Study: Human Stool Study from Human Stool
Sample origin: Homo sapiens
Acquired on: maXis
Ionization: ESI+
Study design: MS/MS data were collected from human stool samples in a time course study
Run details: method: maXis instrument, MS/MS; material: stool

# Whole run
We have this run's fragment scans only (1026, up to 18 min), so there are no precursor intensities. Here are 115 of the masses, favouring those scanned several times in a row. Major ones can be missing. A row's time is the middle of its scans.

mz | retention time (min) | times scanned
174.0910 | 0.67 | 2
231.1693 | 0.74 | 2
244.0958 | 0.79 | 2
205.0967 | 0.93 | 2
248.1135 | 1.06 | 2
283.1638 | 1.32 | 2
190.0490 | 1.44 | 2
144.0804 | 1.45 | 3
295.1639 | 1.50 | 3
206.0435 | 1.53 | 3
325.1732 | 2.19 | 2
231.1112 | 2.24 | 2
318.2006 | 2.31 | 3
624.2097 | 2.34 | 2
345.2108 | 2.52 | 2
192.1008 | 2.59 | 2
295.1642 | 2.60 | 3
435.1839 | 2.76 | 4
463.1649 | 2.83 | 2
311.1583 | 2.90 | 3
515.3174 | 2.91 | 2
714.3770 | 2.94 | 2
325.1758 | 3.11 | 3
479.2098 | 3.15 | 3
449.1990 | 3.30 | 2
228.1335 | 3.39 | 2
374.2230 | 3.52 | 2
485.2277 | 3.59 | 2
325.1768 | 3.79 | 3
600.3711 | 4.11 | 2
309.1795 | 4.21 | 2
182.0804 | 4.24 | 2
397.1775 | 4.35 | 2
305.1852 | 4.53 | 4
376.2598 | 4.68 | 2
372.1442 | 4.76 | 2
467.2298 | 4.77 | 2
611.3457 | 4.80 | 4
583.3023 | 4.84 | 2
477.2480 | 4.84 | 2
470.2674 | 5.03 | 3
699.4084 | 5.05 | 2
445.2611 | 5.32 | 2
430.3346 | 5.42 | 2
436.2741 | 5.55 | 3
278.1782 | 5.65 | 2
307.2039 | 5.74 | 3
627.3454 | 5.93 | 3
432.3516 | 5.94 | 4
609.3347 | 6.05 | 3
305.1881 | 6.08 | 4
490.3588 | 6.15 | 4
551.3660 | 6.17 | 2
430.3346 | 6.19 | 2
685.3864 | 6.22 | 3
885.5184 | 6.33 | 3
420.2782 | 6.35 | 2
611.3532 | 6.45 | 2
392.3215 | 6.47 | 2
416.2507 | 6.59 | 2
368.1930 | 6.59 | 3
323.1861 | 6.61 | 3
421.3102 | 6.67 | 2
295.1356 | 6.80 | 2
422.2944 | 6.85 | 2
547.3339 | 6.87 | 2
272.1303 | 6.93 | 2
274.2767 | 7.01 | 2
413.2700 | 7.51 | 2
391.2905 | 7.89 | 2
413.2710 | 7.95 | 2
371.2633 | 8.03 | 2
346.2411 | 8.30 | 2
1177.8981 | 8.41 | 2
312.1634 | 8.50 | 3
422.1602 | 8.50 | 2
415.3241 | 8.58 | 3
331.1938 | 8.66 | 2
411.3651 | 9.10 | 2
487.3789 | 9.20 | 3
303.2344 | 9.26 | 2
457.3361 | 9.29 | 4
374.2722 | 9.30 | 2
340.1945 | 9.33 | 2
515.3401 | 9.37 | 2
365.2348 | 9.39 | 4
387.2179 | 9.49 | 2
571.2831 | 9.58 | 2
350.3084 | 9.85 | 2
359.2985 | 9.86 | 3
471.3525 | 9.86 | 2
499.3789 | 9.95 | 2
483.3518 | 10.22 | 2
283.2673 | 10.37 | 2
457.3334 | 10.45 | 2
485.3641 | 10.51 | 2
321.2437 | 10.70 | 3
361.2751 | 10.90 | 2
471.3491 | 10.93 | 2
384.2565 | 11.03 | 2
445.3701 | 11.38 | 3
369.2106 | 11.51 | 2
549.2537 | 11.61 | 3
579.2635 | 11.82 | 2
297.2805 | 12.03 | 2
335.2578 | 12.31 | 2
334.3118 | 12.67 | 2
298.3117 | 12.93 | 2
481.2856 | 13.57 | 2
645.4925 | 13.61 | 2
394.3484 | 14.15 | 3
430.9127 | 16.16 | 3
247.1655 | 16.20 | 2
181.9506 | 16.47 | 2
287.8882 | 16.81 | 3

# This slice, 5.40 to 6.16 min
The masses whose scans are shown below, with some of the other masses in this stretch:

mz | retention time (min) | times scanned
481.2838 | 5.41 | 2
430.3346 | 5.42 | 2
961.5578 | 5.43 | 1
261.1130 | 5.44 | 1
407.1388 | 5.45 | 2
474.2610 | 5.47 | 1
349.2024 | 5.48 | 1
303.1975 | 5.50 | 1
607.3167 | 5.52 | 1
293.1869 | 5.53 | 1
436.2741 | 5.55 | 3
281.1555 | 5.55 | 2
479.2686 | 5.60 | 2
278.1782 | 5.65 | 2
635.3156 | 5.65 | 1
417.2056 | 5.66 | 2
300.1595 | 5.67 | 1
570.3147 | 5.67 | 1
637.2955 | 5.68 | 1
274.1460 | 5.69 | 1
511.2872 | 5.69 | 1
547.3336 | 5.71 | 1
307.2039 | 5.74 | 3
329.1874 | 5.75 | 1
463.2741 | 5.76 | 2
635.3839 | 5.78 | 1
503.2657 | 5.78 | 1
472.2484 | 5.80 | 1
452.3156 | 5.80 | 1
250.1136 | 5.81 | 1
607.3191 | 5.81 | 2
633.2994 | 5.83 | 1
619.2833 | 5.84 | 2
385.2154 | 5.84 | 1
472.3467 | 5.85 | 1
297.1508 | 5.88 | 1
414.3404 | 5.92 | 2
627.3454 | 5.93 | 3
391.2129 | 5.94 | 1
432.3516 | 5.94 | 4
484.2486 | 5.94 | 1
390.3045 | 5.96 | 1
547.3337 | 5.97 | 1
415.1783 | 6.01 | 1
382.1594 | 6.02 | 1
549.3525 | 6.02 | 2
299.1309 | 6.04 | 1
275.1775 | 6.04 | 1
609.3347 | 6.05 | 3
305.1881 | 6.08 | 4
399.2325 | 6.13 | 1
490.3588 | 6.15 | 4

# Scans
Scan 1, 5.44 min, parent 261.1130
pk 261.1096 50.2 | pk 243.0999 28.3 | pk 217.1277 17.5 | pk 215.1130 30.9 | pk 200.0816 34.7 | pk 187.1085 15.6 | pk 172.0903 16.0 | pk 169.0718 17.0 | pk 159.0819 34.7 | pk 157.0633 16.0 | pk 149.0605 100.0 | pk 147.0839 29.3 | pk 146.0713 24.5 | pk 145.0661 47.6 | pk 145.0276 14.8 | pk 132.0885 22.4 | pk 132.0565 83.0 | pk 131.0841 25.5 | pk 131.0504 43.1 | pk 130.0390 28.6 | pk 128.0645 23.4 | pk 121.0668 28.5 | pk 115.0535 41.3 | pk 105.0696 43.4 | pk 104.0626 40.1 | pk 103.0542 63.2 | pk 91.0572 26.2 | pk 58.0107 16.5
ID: Precursor loses C6H10O4 to 115.0535. Fragments with one fitting formula: 103.0542 C8H7+.

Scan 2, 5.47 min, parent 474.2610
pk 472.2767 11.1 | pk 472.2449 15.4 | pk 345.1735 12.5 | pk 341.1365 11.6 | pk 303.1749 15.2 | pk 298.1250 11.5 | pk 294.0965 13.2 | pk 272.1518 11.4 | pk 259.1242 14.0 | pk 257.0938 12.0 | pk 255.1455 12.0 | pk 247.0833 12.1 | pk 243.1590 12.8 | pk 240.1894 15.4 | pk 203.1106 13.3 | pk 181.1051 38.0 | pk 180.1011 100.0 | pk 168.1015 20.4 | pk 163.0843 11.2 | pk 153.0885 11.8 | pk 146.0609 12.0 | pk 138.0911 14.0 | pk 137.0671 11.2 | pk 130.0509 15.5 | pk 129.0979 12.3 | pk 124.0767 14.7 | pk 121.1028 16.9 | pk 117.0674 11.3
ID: Fragments with one fitting formula: 130.0509 C5H8NO3+, 121.1028 C9H13+.

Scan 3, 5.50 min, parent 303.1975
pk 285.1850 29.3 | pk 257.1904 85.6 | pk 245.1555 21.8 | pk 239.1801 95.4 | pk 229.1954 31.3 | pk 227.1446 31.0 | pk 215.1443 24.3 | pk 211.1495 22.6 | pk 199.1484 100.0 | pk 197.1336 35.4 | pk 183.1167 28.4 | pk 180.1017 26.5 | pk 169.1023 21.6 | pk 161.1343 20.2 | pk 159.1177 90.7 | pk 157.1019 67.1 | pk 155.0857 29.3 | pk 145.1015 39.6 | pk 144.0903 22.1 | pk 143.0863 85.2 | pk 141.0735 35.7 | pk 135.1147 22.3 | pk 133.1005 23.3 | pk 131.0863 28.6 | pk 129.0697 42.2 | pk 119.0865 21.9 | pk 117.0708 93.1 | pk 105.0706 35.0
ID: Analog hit: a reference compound | CC1C(=O)CC2C3CCC(C(=O)O)C12CC3(C)CO | [M+H-H2O]+ | delta +54.0470 | +C4H6. That gives C19H27O3+. The scaffold is a hypothesis.
Peak formulas, by exact mass: 105.0706 C8H9+; 117.0708 C9H9+; 119.0865 C9H11+; 129.0697 C10H9+; 131.0863 C10H11+; 143.0863 C11H11+; 145.1015 C11H13+; 155.0857 C12H11+; 157.1019 C12H13+; 159.1177 C12H15+; 161.1343 C12H17+; 169.1023 C13H13+; 183.1167 C14H15+; 197.1336 C15H17+; 199.1484 C15H19+; 211.1495 C16H19+; 215.1443 C15H19O+; 229.1954 C17H25+; 239.1801 C18H23+; 257.1904 C18H25O+; 285.1850 C19H25O2+

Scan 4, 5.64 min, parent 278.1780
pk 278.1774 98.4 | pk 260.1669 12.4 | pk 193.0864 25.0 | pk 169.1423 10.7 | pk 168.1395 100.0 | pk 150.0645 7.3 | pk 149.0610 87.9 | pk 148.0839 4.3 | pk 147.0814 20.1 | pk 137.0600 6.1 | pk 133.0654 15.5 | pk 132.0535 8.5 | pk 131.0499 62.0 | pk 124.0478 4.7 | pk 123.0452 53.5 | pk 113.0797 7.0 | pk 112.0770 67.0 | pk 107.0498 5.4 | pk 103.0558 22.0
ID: Tentative composition C16H24NO3+. Confidence 0.81.
Peak formulas, by exact mass: 103.0558 C8H7+; 107.0498 C7H7O+; 112.0770 C6H10NO+; 123.0452 C7H7O2+; 131.0499 C9H7O+; 133.0654 C9H9O+; 137.0600 C8H9O2+; 147.0814 C10H11O+; 149.0610 C9H9O2+; 168.1395 C10H18NO+; 193.0864 C11H13O3+; 260.1669 C16H22NO2+; 278.1774 C16H24NO3+ (precursor)

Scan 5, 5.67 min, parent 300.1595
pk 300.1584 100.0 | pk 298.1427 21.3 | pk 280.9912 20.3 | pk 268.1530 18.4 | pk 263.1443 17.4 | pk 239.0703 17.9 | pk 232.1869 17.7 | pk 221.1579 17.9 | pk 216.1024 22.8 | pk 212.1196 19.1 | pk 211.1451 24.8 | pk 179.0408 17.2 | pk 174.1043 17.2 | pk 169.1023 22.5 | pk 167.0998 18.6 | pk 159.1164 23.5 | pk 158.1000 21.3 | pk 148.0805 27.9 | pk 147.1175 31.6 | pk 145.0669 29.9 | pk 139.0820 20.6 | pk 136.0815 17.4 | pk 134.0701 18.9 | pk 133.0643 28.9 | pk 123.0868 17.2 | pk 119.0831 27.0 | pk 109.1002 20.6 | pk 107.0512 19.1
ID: Tentative composition C16H23NNaO3+.

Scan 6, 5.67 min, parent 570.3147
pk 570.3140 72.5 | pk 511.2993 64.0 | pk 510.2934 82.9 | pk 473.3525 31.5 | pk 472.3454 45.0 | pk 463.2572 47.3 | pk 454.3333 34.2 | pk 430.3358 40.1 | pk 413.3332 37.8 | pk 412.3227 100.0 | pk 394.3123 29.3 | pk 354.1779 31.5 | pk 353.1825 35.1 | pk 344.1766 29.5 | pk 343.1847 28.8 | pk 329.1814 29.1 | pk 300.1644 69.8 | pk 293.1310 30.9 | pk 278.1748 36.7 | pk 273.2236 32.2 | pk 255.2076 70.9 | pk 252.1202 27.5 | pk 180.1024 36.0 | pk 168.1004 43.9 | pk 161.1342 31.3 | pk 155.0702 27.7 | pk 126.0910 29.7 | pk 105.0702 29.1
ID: Likely formula C29H47NO8S ([M+H]+, ion C29H48NO8S+). This scan alone may not settle the call. Confidence 0.81.
Peak formulas, by exact mass: 105.0702 C8H9+; 126.0910 C7H12NO+; 155.0702 C8H11O3+; 161.1342 C12H17+; 180.1024 C10H14NO2+; 273.2236 C19H29O+; 278.1748 C16H24NO3+; 300.1644 C15H26NO3S+; 329.1814 C17H29O4S+; 343.1847 C17H29NO4S+•; 344.1766 C13H30NO7S+; 353.1825 C19H29O4S+; 354.1779 C18H28NO4S+; 394.3123 C27H40NO+; 412.3227 C27H42NO2+; 454.3333 C26H46O6+•; 463.2572 C25H37NO7+•; 472.3454 C29H46NO4+; 473.3525 C29H47NO4+•; 510.2934 C27H44NO6S+; 511.2993 C27H45NO6S+•; 570.3140 C29H48NO8S+ (precursor)

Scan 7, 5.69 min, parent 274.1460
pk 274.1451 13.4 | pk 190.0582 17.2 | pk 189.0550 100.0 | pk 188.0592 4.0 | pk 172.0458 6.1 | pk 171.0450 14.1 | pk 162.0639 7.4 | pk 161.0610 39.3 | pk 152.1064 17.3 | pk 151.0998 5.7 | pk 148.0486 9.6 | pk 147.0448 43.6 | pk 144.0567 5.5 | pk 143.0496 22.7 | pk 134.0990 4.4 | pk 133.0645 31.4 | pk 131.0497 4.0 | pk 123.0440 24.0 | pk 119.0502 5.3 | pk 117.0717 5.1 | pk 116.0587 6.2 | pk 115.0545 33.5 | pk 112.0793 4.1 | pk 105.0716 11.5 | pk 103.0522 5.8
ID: Composition C16H20NO3+; not identified further. Confidence 1.00.
Peak formulas, by exact mass: 105.0716 C8H9+; 115.0545 C9H7+; 119.0502 C8H7O+; 123.0440 C7H7O2+; 131.0497 C9H7O+; 133.0645 C9H9O+; 143.0496 C10H7O+; 147.0448 C9H7O2+; 161.0610 C10H9O2+; 171.0450 C11H7O2+; 189.0550 C11H9O3+; 274.1451 C16H20NO3+ (precursor)

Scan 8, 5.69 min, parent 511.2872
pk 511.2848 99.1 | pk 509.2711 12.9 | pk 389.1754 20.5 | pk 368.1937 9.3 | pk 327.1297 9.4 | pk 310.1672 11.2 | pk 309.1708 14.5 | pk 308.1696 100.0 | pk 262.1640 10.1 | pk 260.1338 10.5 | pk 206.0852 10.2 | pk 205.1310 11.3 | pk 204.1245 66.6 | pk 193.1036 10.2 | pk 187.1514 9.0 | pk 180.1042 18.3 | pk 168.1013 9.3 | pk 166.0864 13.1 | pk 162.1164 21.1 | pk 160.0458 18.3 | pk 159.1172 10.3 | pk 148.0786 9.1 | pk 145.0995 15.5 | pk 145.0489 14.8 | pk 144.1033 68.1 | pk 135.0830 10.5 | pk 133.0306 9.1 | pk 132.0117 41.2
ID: Fragments with one fitting formula: 159.1172 C12H15+, 144.1033 C7H14NO2+.

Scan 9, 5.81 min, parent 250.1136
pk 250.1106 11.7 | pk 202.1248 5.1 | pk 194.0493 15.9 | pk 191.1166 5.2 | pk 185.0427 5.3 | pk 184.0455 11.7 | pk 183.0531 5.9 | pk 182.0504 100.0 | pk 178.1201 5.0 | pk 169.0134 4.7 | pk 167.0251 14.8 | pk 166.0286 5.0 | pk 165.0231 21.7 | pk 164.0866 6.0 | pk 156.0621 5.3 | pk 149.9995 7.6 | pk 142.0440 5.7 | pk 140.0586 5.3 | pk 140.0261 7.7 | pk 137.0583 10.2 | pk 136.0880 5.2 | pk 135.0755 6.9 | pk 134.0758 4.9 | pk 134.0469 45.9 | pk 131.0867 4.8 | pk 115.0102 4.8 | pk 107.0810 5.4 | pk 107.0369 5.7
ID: Likely formula C11H15N5S ([M+H]+, ion C11H16N5S+). Confidence 0.74.
Candidates for C11H15N5S [M+H]+, with the chance of each: N-(3-methylbut-2-enyl)-2-methylsulfanyl-7H-purin-6-amine, CSc1nc(NCC=C(C)C)c2[nH]cnc2n1 (0.39); none of these (0.61)
Peak formulas, by exact mass: 107.0369 C4H3N4+; 134.0469 C5H4N5+; 134.0758 C4H12N3S+; 136.0880 C7H10N3+; 142.0440 C5H8N3S+; 165.0231 C6H5N4S+; 182.0504 C6H8N5S+; 194.0493 C7H8N5S+; 250.1106 C11H16N5S+ (precursor)

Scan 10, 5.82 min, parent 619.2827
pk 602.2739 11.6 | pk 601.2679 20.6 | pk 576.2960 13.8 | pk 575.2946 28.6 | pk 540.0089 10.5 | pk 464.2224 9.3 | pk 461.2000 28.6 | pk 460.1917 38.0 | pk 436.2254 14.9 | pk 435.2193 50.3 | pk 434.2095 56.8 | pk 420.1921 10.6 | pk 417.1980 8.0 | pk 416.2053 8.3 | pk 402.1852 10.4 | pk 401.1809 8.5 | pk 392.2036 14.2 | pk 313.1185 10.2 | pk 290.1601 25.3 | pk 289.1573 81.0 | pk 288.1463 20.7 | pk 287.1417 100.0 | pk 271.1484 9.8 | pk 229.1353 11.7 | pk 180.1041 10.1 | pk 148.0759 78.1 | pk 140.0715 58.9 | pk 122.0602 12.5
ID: Likely formula C33H38N4O8 ([M+H]+, ion C33H39N4O8+). Confidence 0.87.
Candidates for C33H38N4O8 [M+H]+, with the chance of each: C=CC1=C(C)C(Cc2[nH]c(C3c4[nH]c(CC5NC(=O)C(C)=C5CCO)c(C)c4C(=O)C3C(=O)O)c(CCC(=O)O)c2C)NC1=O (in silico) (0.20); none of these (0.80)
Peak formulas, by exact mass: 122.0602 C7H8NO+; 140.0715 C7H10NO2+; 148.0759 C9H10NO+; 180.1041 C10H14NO2+; 229.1353 C14H17N2O+; 271.1484 C21H19+; 287.1417 C16H19N2O3+; 289.1573 C16H21N2O3+; 313.1185 C17H17N2O4+; 402.1852 C24H24N3O3+; 417.1980 C17H29N4O8+; 420.1921 C24H26N3O4+; 434.2095 C25H28N3O4+; 461.2000 C28H29O6+; 601.2679 C33H37N4O7+; 602.2739 C33H38N4O7+•

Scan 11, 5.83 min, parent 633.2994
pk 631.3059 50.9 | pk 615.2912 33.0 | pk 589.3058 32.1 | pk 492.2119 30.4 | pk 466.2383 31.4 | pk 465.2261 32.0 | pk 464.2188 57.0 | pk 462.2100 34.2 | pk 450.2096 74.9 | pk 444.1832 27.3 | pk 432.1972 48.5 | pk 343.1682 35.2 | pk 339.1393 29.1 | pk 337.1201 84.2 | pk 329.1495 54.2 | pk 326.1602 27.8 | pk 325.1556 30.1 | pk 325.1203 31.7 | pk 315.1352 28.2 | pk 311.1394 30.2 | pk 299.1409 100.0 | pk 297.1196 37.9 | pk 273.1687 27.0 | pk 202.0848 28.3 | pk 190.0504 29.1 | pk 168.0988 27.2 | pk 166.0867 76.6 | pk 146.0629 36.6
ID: Formula only (level 4): C32H37FN8O5, [M+H]+.
Peak formulas, by exact mass: 146.0629 C6H9FNO2+; 589.3058 C31H38FN8O3+; 615.2912 C32H36FN8O4+

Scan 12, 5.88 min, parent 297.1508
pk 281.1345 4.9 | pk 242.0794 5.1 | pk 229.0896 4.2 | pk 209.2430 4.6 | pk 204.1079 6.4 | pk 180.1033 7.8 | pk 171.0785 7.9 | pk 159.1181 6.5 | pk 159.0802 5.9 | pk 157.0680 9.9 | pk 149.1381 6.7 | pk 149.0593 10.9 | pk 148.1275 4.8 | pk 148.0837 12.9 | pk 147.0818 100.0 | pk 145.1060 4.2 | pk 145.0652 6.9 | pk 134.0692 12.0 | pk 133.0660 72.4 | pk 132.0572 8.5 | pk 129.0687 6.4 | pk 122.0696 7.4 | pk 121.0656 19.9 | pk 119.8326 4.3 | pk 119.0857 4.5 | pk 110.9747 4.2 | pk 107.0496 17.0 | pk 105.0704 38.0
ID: Composition C19H21O3+; not identified further. Confidence 1.00.
Peak formulas, by exact mass: 105.0704 C8H9+; 107.0496 C7H7O+; 119.0857 C9H11+; 121.0656 C8H9O+; 133.0660 C9H9O+; 145.0652 C10H9O+; 147.0818 C10H11O+; 149.0593 C9H9O2+; 159.0802 C11H11O+; 159.1181 C12H15+

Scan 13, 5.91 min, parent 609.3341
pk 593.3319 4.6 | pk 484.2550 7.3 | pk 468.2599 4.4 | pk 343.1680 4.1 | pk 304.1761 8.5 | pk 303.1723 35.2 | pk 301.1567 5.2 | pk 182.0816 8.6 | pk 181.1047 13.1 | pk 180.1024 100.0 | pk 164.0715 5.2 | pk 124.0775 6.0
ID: Likely formula C33H44N4O7 ([M+H]+, ion C33H45N4O7+). Confidence 0.82.
Peak formulas, by exact mass: 124.0775 C7H10NO+; 164.0715 C9H10NO2+; 180.1024 C10H14NO2+; 182.0816 C9H12NO3+; 301.1567 C17H21N2O3+; 303.1723 C17H23N2O3+; 343.1680 C19H23N2O4+

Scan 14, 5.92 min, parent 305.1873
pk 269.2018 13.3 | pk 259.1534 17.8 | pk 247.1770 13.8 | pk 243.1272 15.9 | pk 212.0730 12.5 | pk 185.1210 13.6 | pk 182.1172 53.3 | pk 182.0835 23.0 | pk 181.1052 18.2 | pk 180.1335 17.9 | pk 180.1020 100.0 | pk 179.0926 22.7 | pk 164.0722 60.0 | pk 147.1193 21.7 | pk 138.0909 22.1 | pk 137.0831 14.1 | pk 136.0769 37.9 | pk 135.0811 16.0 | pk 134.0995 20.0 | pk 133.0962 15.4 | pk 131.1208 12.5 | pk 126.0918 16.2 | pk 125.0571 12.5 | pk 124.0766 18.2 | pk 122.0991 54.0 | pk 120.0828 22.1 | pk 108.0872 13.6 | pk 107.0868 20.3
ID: Fragments with one fitting formula: 107.0868 C8H11+.

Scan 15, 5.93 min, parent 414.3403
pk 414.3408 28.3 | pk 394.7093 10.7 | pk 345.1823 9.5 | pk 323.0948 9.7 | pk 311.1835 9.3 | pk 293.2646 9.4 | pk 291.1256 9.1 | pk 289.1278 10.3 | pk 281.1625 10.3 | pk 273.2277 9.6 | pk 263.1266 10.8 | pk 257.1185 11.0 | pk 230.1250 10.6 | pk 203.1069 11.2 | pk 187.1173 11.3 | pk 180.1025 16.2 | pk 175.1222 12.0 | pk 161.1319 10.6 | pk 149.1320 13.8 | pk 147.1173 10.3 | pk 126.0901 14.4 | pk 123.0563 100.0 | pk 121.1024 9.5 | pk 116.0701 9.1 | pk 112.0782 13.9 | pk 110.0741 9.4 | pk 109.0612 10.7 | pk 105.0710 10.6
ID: Tentative composition C27H44NO2+. Some main peaks are unassigned, so the spectrum may be mixed.

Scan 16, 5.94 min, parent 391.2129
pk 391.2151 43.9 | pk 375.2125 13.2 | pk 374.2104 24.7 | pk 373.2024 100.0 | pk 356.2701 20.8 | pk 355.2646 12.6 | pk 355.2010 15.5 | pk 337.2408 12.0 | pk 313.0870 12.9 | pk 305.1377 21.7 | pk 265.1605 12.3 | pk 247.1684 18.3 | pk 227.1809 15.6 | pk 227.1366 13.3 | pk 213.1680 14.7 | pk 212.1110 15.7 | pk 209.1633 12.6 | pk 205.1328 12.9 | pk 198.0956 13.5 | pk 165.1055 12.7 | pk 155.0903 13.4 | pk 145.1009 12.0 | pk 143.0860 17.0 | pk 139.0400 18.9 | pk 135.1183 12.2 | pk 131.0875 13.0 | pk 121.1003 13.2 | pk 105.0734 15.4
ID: Likely formula C20H32O6 ([M+Na]+, ion C20H32NaO6+).

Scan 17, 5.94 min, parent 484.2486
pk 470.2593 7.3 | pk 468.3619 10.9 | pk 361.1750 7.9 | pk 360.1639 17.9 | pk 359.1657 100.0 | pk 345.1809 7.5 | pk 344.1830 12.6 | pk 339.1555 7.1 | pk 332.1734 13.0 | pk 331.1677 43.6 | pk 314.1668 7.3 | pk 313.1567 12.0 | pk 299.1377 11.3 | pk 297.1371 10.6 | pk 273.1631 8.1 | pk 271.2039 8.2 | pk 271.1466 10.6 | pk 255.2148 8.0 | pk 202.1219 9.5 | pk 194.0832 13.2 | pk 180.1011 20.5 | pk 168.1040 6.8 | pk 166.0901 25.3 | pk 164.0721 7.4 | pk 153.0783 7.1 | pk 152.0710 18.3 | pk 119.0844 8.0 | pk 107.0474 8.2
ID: Likely formula C26H33N3O6 ([M+H]+, ion C26H34N3O6+). This scan alone may not settle the call. Confidence 0.87.
Peak formulas, by exact mass: 152.0710 C8H10NO2+; 164.0721 C9H10NO2+; 168.1040 C9H14NO2+; 194.0832 C10H12NO3+; 271.1466 C16H19N2O2+; 271.2039 C14H27N2O3+; 273.1631 C16H21N2O2+; 297.1371 C18H19NO3+•; 299.1377 C14H21NO6+•; 313.1567 C18H21N2O3+; 331.1677 C18H23N2O4+; 339.1555 C16H23N2O6+; 344.1830 C15H26N3O6+; 345.1809 C19H25N2O4+; 359.1657 C24H23O3+; 360.1639 C23H22NO3+; 361.1750 C19H25N2O5+

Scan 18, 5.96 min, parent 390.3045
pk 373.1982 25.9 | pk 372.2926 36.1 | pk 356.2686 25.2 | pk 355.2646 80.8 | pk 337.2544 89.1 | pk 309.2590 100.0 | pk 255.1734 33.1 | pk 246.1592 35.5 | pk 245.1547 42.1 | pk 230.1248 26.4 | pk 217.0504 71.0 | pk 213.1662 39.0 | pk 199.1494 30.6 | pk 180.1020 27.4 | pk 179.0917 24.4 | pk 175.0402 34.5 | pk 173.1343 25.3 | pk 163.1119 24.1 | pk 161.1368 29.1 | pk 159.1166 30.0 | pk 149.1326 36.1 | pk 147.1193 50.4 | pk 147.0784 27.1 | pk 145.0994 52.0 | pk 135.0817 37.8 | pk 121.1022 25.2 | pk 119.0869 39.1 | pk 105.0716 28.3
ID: Tentative composition C24H40NO3+. Confidence 0.80.
Peak formulas, by exact mass: 105.0716 C8H9+; 119.0869 C9H11+; 121.1022 C9H13+; 135.0817 C9H11O+; 149.1326 C11H17+; 159.1166 C12H15+; 163.1119 C11H15O+; 173.1343 C13H17+; 175.0402 C10H7O3+; 180.1020 C10H14NO2+; 199.1494 C15H19+; 213.1662 C16H21+; 245.1547 C16H21O2+; 309.2590 C23H33+; 337.2544 C24H33O+; 355.2646 C24H35O2+; 372.2926 C24H38NO2+

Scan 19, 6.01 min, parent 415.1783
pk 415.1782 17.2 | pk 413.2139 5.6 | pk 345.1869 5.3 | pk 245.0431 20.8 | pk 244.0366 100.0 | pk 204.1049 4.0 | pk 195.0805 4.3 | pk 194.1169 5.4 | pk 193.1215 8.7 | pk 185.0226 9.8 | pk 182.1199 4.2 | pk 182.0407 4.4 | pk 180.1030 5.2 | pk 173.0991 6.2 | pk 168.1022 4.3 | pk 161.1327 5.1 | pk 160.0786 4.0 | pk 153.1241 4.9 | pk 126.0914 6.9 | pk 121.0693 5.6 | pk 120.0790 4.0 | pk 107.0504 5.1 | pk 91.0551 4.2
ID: Tentative composition C21H28NaO7+. This scan alone may not settle the call. Confidence 0.72.
Peak formulas, by exact mass: 91.0551 C7H7+; 107.0504 C7H7O+; 161.1327 C12H17+; 185.0226 C9H6NaO3+; 193.1215 C10H18NaO2+; 244.0366 C11H9NaO5+•; 245.0431 C11H10NaO5+; 415.1782 C21H28NaO7+ (precursor)

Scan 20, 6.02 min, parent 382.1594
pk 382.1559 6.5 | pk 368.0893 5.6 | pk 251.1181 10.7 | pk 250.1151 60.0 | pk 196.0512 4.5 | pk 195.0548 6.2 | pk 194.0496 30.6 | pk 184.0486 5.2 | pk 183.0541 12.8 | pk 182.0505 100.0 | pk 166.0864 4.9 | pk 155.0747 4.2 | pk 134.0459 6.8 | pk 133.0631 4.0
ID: [M+H]+ of C16H23N5O4S, probably CSc1nc(NCC=C(C)C)c2ncn(C3OC(CO)C(O)C3O)c2n1. Confidence 0.71.
Candidates for C16H23N5O4S [M+H]+, with the chance of each: CSc1nc(NCC=C(C)C)c2ncn(C3OC(CO)C(O)C3O)c2n1 (0.71); none of these (0.29)
Peak formulas, by exact mass: 166.0864 C9H12NO2+; 182.0505 C6H8N5S+; 382.1559 C16H24N5O4S+ (precursor)

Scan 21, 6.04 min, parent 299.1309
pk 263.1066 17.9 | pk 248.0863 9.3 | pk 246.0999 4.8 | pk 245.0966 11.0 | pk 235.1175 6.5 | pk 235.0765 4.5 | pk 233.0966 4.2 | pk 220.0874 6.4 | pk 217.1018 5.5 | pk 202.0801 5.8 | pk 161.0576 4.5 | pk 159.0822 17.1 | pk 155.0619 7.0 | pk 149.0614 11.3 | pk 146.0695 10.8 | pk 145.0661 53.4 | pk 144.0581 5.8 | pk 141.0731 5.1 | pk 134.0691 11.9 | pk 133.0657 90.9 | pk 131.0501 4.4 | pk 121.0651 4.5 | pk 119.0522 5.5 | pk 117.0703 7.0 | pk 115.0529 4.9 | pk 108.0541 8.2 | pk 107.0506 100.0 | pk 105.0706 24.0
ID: [M+H]+ of C18H18O4, probably Enterolactone, O=C1OCC(Cc2cccc(O)c2)C1Cc1cccc(O)c1. Confidence 0.86.
Candidates for C18H18O4 [M+H]+, with the chance of each: Enterolactone, O=C1OCC(Cc2cccc(O)c2)C1Cc1cccc(O)c1 (0.86); none of these (0.14)
Peak formulas, by exact mass: 105.0706 C8H9+; 107.0506 C7H7O+; 117.0703 C9H9+; 121.0651 C8H9O+; 131.0501 C9H7O+; 133.0657 C9H9O+; 145.0661 C10H9O+; 149.0614 C9H9O2+; 159.0822 C11H11O+; 217.1018 C17H13+; 233.0966 C17H13O+; 235.0765 C16H11O2+; 245.0966 C18H13O+; 263.1066 C18H15O2+

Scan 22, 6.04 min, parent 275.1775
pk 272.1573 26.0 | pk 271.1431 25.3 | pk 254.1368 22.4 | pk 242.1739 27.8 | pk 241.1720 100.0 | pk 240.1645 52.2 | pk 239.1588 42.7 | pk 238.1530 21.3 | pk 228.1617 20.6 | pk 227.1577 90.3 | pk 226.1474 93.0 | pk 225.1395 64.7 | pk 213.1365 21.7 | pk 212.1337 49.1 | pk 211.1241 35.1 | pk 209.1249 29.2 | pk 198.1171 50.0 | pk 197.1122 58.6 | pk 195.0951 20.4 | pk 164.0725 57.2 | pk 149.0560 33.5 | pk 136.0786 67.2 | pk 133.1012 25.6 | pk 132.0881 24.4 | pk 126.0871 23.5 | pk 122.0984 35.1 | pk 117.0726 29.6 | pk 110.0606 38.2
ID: Probably not a sample metabolite as such: calcium adduct ion, CaC13H28N2Na+. Confidence 0.65.

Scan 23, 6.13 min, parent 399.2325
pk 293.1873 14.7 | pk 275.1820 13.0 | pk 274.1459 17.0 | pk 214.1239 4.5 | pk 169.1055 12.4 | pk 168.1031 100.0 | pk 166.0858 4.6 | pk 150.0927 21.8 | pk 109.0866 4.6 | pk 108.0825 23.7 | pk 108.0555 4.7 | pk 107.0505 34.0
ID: Likely formula C23H30N2O4 ([M+H]+, ion C23H31N2O4+). Confidence 0.83.
Peak formulas, by exact mass: 107.0505 C7H7O+; 108.0825 C7H10N+; 150.0927 C9H12NO+; 168.1031 C9H14NO2+; 214.1239 C14H16NO+; 274.1459 C16H20NO3+; 275.1820 C21H23+; 293.1873 C16H25N2O3+

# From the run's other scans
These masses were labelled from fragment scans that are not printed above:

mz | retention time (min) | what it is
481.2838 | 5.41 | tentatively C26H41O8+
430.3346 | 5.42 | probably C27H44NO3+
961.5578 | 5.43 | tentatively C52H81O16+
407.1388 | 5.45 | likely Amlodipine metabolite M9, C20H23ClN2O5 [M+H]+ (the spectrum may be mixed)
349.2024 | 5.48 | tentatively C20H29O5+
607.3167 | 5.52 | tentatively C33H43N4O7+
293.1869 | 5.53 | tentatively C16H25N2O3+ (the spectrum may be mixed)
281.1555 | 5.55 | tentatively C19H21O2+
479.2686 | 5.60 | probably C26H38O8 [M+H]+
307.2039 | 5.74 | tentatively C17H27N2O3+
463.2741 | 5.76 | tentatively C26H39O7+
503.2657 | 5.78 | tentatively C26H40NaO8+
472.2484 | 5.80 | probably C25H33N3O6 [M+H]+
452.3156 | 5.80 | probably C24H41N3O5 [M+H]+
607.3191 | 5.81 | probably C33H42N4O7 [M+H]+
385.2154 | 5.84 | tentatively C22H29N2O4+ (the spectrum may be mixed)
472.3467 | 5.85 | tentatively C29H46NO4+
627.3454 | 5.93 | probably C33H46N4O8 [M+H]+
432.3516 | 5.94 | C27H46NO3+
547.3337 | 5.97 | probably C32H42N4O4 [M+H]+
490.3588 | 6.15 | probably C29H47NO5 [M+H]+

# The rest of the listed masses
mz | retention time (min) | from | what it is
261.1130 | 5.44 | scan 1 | unknown
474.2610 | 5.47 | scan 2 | unknown
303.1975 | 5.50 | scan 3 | C19H27O3+
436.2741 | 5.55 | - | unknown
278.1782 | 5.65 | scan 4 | tentatively C16H24NO3+
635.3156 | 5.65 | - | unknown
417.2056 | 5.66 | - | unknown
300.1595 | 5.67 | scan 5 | tentatively C16H23NNaO3+
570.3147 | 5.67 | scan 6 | probably C29H47NO8S [M+H]+
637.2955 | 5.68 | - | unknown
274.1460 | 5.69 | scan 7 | C16H20NO3+
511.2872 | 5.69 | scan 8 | unknown
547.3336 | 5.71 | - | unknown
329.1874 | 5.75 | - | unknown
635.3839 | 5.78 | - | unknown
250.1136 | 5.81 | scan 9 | probably C11H15N5S [M+H]+
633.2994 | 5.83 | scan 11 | probably C32H37FN8O5 [M+H]+
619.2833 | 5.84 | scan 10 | probably C33H38N4O8 [M+H]+
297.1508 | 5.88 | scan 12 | C19H21O3+
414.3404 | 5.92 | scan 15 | tentatively C27H44NO2+ (the spectrum may be mixed)
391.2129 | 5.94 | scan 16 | probably C20H32O6 [M+Na]+
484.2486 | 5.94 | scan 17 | probably C26H33N3O6 [M+H]+
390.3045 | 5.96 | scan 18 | tentatively C24H40NO3+
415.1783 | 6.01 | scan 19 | tentatively C21H28NaO7+
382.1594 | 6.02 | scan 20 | likely CSc1nc(NCC=C(C)C)c2ncn(C3OC(CO)C(O)C3O)c2n1, C16H23N5O4S [M+H]+
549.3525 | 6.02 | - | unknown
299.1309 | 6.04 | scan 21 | likely Enterolactone, C18H18O4 [M+H]+
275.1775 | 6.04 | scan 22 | probably a calcium adduct ion
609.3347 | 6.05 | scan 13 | probably C33H44N4O7 [M+H]+
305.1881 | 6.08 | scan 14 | unknown
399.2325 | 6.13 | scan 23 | probably C23H30N2O4 [M+H]+